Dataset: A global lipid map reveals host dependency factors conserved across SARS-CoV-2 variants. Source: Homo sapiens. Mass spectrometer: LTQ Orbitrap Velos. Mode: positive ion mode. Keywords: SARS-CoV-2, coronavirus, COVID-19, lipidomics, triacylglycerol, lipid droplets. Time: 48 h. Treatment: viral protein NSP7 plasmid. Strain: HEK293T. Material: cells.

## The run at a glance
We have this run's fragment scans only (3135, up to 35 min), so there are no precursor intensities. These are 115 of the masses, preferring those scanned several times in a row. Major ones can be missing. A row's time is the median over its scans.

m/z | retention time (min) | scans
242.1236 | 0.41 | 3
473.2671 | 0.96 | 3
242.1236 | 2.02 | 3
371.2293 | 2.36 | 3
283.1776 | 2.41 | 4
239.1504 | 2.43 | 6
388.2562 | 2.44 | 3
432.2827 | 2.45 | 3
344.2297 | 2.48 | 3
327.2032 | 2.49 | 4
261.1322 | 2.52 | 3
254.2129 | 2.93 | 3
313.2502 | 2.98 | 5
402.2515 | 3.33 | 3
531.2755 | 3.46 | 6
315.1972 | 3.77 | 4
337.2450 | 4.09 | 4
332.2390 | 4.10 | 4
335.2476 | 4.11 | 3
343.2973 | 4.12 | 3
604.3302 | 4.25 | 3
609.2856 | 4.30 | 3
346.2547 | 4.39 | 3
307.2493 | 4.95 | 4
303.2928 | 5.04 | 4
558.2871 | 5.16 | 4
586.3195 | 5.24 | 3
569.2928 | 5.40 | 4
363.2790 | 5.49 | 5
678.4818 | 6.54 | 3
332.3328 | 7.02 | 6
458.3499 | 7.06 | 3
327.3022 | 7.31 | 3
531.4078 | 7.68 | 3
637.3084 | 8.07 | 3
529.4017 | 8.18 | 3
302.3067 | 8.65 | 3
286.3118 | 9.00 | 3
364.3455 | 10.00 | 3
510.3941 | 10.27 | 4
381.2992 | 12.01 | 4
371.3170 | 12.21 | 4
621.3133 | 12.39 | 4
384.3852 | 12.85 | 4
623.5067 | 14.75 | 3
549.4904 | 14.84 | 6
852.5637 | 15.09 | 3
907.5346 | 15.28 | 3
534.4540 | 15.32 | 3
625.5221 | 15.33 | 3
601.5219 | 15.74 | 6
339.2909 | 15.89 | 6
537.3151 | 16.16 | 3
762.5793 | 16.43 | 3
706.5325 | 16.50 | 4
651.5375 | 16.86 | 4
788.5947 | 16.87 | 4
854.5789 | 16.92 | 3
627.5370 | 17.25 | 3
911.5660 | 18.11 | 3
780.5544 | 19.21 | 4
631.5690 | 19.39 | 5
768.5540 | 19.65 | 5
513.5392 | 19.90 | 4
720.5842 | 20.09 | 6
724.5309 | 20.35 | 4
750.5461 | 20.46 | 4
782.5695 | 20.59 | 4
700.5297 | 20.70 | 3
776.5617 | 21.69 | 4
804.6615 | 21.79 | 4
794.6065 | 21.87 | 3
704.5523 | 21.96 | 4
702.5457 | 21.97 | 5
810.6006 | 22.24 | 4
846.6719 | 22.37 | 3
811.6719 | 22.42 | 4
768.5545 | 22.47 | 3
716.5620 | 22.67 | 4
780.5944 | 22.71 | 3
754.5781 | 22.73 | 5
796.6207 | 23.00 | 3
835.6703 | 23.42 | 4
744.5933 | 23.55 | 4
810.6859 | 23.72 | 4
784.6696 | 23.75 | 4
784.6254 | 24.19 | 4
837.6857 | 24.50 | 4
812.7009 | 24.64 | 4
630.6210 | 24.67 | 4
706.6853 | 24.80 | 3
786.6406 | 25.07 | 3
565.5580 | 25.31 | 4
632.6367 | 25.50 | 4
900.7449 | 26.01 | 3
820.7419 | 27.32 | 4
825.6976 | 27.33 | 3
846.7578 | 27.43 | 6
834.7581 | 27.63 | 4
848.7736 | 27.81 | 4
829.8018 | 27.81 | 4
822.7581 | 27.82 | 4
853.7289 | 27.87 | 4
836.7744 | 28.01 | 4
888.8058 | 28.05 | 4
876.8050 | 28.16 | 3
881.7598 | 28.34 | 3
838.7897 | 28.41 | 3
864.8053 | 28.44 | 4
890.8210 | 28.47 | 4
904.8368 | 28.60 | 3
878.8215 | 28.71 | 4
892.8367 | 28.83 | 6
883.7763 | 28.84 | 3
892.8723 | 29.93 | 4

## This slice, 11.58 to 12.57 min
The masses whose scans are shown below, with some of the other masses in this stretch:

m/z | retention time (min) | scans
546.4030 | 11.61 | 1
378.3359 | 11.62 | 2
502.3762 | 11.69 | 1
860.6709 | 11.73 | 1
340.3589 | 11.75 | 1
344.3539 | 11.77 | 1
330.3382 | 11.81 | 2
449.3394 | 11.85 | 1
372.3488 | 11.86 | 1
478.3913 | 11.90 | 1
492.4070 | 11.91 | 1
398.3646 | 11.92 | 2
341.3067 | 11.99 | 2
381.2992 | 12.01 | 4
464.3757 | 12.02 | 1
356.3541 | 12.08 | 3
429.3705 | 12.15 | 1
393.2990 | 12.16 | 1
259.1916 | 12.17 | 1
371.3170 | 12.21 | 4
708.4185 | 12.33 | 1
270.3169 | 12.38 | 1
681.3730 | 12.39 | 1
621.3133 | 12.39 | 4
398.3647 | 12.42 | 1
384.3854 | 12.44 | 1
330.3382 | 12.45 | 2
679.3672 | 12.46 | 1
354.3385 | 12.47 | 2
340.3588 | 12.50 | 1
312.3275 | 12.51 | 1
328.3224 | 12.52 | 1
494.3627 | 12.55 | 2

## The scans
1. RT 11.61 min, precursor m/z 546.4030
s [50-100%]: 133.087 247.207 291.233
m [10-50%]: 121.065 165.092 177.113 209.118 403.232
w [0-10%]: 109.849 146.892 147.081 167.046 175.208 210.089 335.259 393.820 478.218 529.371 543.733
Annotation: [M+NH4]+ of C29H52O8; a weak lead is CCCCCCCCCc1ccc(OCCOCCOCCOCCOCCOCCOCCO)cc1 or something close to it. Estimated probability 0.51.
Chance of each structure for C29H52O8 [M+NH4]+: 0.21 CCCCCCCCCc1ccc(OCCOCCOCCOCCOCCOCCOCCO)cc1 | 0.17 CCCCCCC(C)(C)c1ccc(OCCOCCOCCOCCOCCOCCOCCO)cc1 | 0.62 none of these
Peaks: m/z 121.065 C8H9O+ | m/z 147.081 C10H11O+ | m/z 165.092 C10H13O2+ | m/z 209.118 C12H17O3+ | m/z 247.207 C17H27O+ | m/z 291.233 C19H31O2+

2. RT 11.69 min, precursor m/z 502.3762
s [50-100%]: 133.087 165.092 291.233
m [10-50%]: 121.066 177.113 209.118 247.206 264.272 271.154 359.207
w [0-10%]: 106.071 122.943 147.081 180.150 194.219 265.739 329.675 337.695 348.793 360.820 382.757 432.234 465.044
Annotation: [M+NH4]+ of C27H48O7; a weak lead is CCCCCCCCCc1ccc(OCCOCCOCCOCCOCCOCCO)cc1 or something close to it. Estimated probability 0.51.
Chance of each structure for C27H48O7 [M+NH4]+: 0.37 CCCCCCCCCc1ccc(OCCOCCOCCOCCOCCOCCO)cc1 | 0.29 CCCCCCC(C)(C)c1ccc(OCCOCCOCCOCCOCCOCCO)cc1 | 0.04 CCC(C)CCC(CC)c1ccc(OCCOCCOCCOCCOCCOCCO)cc1 | 0.30 none of these
Peaks: m/z 121.066 C8H9O+ | m/z 147.081 C10H11O+ | m/z 165.092 C10H13O2+ | m/z 209.118 C12H17O3+ | m/z 359.207 C18H31O7+

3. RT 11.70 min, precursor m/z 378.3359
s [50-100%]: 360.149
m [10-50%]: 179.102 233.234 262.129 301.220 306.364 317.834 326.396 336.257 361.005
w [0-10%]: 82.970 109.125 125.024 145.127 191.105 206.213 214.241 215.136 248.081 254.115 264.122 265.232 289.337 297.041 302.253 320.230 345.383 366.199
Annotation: The ion is C22H45NNaO2+. This ion alone may not settle the call. Some main peaks are unassigned, so the spectrum may be mixed.

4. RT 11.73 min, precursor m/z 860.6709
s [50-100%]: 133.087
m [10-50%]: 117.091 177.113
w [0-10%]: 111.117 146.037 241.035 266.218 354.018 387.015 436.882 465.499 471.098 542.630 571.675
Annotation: [M+NH4]+ of C44H90O14; a weak lead is CCCCCCCCCCCCCCCCCCOCCOCCOCCOCCOCCOCCOCCOCCOCCOCCOCCOCCOCCO or something close to it. Estimated probability 0.50.
Peaks: m/z 111.117 C8H15+ | m/z 117.091 C6H13O2+ | m/z 133.087 C6H13O3+ | m/z 177.113 C8H17O4+ | m/z 241.035 C10H9O7+

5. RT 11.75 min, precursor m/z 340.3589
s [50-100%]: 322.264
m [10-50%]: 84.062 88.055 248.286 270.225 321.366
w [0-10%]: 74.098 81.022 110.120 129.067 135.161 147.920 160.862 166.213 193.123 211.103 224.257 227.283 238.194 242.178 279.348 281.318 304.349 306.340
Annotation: Ion formula probably C22H46NO+. A better scan would help confirm this. Some main peaks are unassigned, so the spectrum may be mixed.

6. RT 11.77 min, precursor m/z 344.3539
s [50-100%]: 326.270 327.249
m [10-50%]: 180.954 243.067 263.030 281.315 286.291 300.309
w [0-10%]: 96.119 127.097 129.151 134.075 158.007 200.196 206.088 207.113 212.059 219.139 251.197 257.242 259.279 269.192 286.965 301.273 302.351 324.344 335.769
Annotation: Ion formula probably C21H46NO2+. Some main peaks are unassigned, so the spectrum may be mixed.

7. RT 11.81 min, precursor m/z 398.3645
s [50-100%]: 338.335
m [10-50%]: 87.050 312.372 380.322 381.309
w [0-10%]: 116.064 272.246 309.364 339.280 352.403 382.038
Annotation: Ion formula probably C24H48NO3+. A better scan would help confirm this. Some main peaks are unassigned, so the spectrum may be mixed.

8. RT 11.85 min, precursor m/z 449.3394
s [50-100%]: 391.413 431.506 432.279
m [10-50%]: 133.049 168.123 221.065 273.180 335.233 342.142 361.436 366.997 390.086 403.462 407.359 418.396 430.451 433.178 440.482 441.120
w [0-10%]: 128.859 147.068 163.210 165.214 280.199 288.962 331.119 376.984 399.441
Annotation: Ion formula probably C26H45N2O4+. A better scan would help confirm this. Some main peaks are unassigned, so the spectrum may be mixed.

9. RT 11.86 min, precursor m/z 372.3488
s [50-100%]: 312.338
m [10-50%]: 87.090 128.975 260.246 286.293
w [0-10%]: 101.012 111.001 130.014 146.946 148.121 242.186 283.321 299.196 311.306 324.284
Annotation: Ion formula probably C22H46NO3+.

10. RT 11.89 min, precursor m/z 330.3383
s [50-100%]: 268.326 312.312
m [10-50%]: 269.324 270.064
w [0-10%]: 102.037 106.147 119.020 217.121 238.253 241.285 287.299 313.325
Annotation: Ion formula probably C20H44NO2+. A better scan would help confirm this. Some main peaks are unassigned, so the spectrum may be mixed.

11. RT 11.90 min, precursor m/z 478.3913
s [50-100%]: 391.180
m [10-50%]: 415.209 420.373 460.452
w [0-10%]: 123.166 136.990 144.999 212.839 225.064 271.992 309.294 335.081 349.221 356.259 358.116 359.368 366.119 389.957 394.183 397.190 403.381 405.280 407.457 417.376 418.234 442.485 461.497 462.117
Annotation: Ion formula probably C29H52NO4+. A better scan would help confirm this. Some main peaks are unassigned, so the spectrum may be mixed.

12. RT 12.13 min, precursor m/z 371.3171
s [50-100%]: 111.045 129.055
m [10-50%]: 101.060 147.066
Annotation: Likely Di(2-ethylhexyl) adipate, CCCCC(CC)COC(=O)CCCCC(=O)OCC(CC)CCCC (C22H42O4, [M+H]+). Estimated probability 0.76.
Chance of each structure for C22H42O4 [M+H]+: 0.76 Di(2-ethylhexyl) adipate, CCCCC(CC)COC(=O)CCCCC(=O)OCC(CC)CCCC | 0.07 Dioctyl adipate, CCCCCCCCOC(=O)CCCCC(=O)OCCCCCCCC | 0.17 none of these
Peaks: m/z 101.060 C5H9O2+ | m/z 111.045 C6H7O2+ | m/z 129.055 C6H9O3+ | m/z 147.066 C6H11O4+

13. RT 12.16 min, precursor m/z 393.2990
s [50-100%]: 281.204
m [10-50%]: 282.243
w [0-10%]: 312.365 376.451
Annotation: Comes out with scan 12, and together they fit one molecule, C22H42O4, as [M+H]+ there and [M+Na]+ here. The ion is then C22H42NaO4+.

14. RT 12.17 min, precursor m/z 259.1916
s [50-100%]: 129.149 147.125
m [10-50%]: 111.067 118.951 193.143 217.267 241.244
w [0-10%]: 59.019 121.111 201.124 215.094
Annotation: Ion formula probably C14H27O4+. A better scan would help confirm this. Some main peaks are unassigned, so the spectrum may be mixed.

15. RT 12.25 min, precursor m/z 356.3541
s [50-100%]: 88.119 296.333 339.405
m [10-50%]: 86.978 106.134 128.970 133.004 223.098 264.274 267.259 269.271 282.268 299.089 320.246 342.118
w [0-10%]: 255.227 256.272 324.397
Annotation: The ion is C22H46NO2+. Some main peaks are unassigned, so the spectrum may be mixed.

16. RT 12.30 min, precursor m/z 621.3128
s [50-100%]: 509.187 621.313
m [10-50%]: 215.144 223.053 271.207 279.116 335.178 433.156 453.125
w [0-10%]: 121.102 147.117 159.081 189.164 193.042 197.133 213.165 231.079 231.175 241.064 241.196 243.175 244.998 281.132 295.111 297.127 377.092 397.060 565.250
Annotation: Ion C33H51O7P2+, likely [M+H]+ of C33H50O7P2; structure open. Estimated probability 0.96.
Peaks: m/z 147.117 C11H15+ | m/z 159.081 C11H11O+ | m/z 213.165 C16H21+ | m/z 215.144 C15H19O+ | m/z 223.053 C11H12O3P+ | m/z 241.064 C11H14O4P+ | m/z 241.196 C18H25+ | m/z 243.175 C17H23O+ | m/z 271.207 C19H27O+ | m/z 279.116 C15H20O3P+ | m/z 297.127 C15H22O4P+ | m/z 335.178 C19H28O3P+ | m/z 377.092 C15H23O7P2+ | m/z 433.156 C19H31O7P2+ | m/z 453.125 C21H27O7P2+ | m/z 509.187 C25H35O7P2+ | m/z 565.250 C29H43O7P2+ | m/z 621.313 C33H51O7P2+ precursor

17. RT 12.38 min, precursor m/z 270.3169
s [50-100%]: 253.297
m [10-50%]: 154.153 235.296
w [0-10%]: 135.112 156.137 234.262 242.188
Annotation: Ion formula probably C18H40N+. Some main peaks are unassigned, so the spectrum may be mixed.

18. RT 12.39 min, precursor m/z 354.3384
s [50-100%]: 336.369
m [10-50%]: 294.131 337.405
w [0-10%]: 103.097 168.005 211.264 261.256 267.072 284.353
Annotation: Ion formula probably C22H44NO2+. A better scan would help confirm this. Some main peaks are unassigned, so the spectrum may be mixed.

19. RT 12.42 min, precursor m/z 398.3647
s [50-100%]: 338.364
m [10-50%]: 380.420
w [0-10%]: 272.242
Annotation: Ion formula probably C24H48NO3+. A better scan would help confirm this.

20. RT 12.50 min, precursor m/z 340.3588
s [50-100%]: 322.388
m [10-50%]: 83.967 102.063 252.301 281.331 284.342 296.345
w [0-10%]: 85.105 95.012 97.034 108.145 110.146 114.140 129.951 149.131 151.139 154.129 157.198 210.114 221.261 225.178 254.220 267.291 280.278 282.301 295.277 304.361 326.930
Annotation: Ion formula probably C22H46NO+. A better scan would help confirm this. Some main peaks are unassigned, so the spectrum may be mixed.

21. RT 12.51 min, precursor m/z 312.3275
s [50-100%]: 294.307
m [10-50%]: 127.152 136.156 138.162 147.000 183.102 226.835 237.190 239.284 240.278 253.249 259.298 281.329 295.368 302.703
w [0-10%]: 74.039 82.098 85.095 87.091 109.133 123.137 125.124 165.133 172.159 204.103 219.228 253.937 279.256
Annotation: Ion formula probably C20H42NO+. A better scan would help confirm this. Some main peaks are unassigned, so the spectrum may be mixed.

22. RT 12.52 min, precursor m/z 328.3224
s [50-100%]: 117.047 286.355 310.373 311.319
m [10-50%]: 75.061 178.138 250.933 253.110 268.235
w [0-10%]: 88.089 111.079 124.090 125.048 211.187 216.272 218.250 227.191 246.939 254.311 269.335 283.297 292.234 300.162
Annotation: Ion formula probably C20H42NO2+. Some main peaks are unassigned, so the spectrum may be mixed.

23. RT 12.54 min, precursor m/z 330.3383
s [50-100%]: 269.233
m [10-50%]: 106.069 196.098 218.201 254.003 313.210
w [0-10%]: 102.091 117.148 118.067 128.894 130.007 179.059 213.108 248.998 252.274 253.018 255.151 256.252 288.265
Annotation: Ion formula probably C20H44NO2+. Some main peaks are unassigned, so the spectrum may be mixed.

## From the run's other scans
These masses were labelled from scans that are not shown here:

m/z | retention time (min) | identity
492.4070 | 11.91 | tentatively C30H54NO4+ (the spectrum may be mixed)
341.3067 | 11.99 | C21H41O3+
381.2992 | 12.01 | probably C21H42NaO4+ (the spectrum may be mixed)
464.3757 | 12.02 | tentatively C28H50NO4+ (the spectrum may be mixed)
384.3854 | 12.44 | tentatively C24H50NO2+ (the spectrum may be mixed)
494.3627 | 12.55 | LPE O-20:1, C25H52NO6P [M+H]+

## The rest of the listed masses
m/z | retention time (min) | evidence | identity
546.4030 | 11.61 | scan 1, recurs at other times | tentatively CCCCCCCCCc1ccc(OCCOCCOCCOCCOCCOCCOCCO)cc1 or an isomer, C29H52O8 [M+NH4]+, usually a lab contaminant (perhaps background, or a peak's tail)
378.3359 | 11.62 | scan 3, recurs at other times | probably C22H45NNaO2+ (the spectrum may be mixed) (perhaps background, or a peak's tail)
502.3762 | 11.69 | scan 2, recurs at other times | tentatively CCCCCCCCCc1ccc(OCCOCCOCCOCCOCCOCCO)cc1 or an isomer, C27H48O7 [M+NH4]+, usually a lab contaminant (perhaps background, or a peak's tail)
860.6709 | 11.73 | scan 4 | tentatively CCCCCCCCCCCCCCCCCCOCCOCCOCCOCCOCCOCCOCCOCCOCCOCCOCCOCCOCCO or an isomer, C44H90O14 [M+NH4]+, usually a lab contaminant
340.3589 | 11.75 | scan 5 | tentatively C22H46NO+ (the spectrum may be mixed)
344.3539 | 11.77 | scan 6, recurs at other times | tentatively C21H46NO2+ (the spectrum may be mixed) (perhaps background, or a peak's tail)
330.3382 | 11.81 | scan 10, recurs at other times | tentatively C20H44NO2+ (the spectrum may be mixed) (perhaps background, or a peak's tail)
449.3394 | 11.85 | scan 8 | tentatively C26H45N2O4+ (the spectrum may be mixed)
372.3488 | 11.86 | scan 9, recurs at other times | tentatively C22H46NO3+ (perhaps background, or a peak's tail)
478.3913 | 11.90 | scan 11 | tentatively C29H52NO4+ (the spectrum may be mixed)
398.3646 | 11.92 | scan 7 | tentatively C24H48NO3+ (the spectrum may be mixed)
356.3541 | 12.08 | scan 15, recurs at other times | probably C22H46NO2+ (the spectrum may be mixed) (perhaps background, or a peak's tail)
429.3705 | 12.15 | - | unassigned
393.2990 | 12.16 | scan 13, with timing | probably [M+Na]+ of the molecule that gives 371.3170 (likely Di(2-ethylhexyl) adipate), usually a lab contaminant
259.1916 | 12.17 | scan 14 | tentatively C14H27O4+ (the spectrum may be mixed)
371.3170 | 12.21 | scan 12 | likely Di(2-ethylhexyl) adipate, C22H42O4 [M+H]+, usually a lab contaminant
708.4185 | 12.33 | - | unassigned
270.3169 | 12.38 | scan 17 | tentatively C18H40N+ (the spectrum may be mixed)
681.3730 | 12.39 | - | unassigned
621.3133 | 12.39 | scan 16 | probably C33H50O7P2 [M+H]+
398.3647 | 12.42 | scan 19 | tentatively C24H48NO3+
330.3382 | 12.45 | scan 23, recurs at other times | tentatively C20H44NO2+ (the spectrum may be mixed) (perhaps background, or a peak's tail)
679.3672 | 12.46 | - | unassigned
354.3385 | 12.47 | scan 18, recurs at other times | tentatively C22H44NO2+ (the spectrum may be mixed) (perhaps background, or a peak's tail)
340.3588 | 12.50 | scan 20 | tentatively C22H46NO+ (the spectrum may be mixed)
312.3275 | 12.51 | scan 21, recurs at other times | tentatively C20H42NO+ (the spectrum may be mixed) (perhaps background, or a peak's tail)
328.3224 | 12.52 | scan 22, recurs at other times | tentatively C20H42NO2+ (the spectrum may be mixed) (perhaps background, or a peak's tail)

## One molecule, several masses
- At 12.21 min, 2 masses probably come from one molecule, likely Di(2-ethylhexyl) adipate (C22H42O4), usually a lab contaminant: 371.3170 [M+H]+ and 393.2990 [M+Na]+.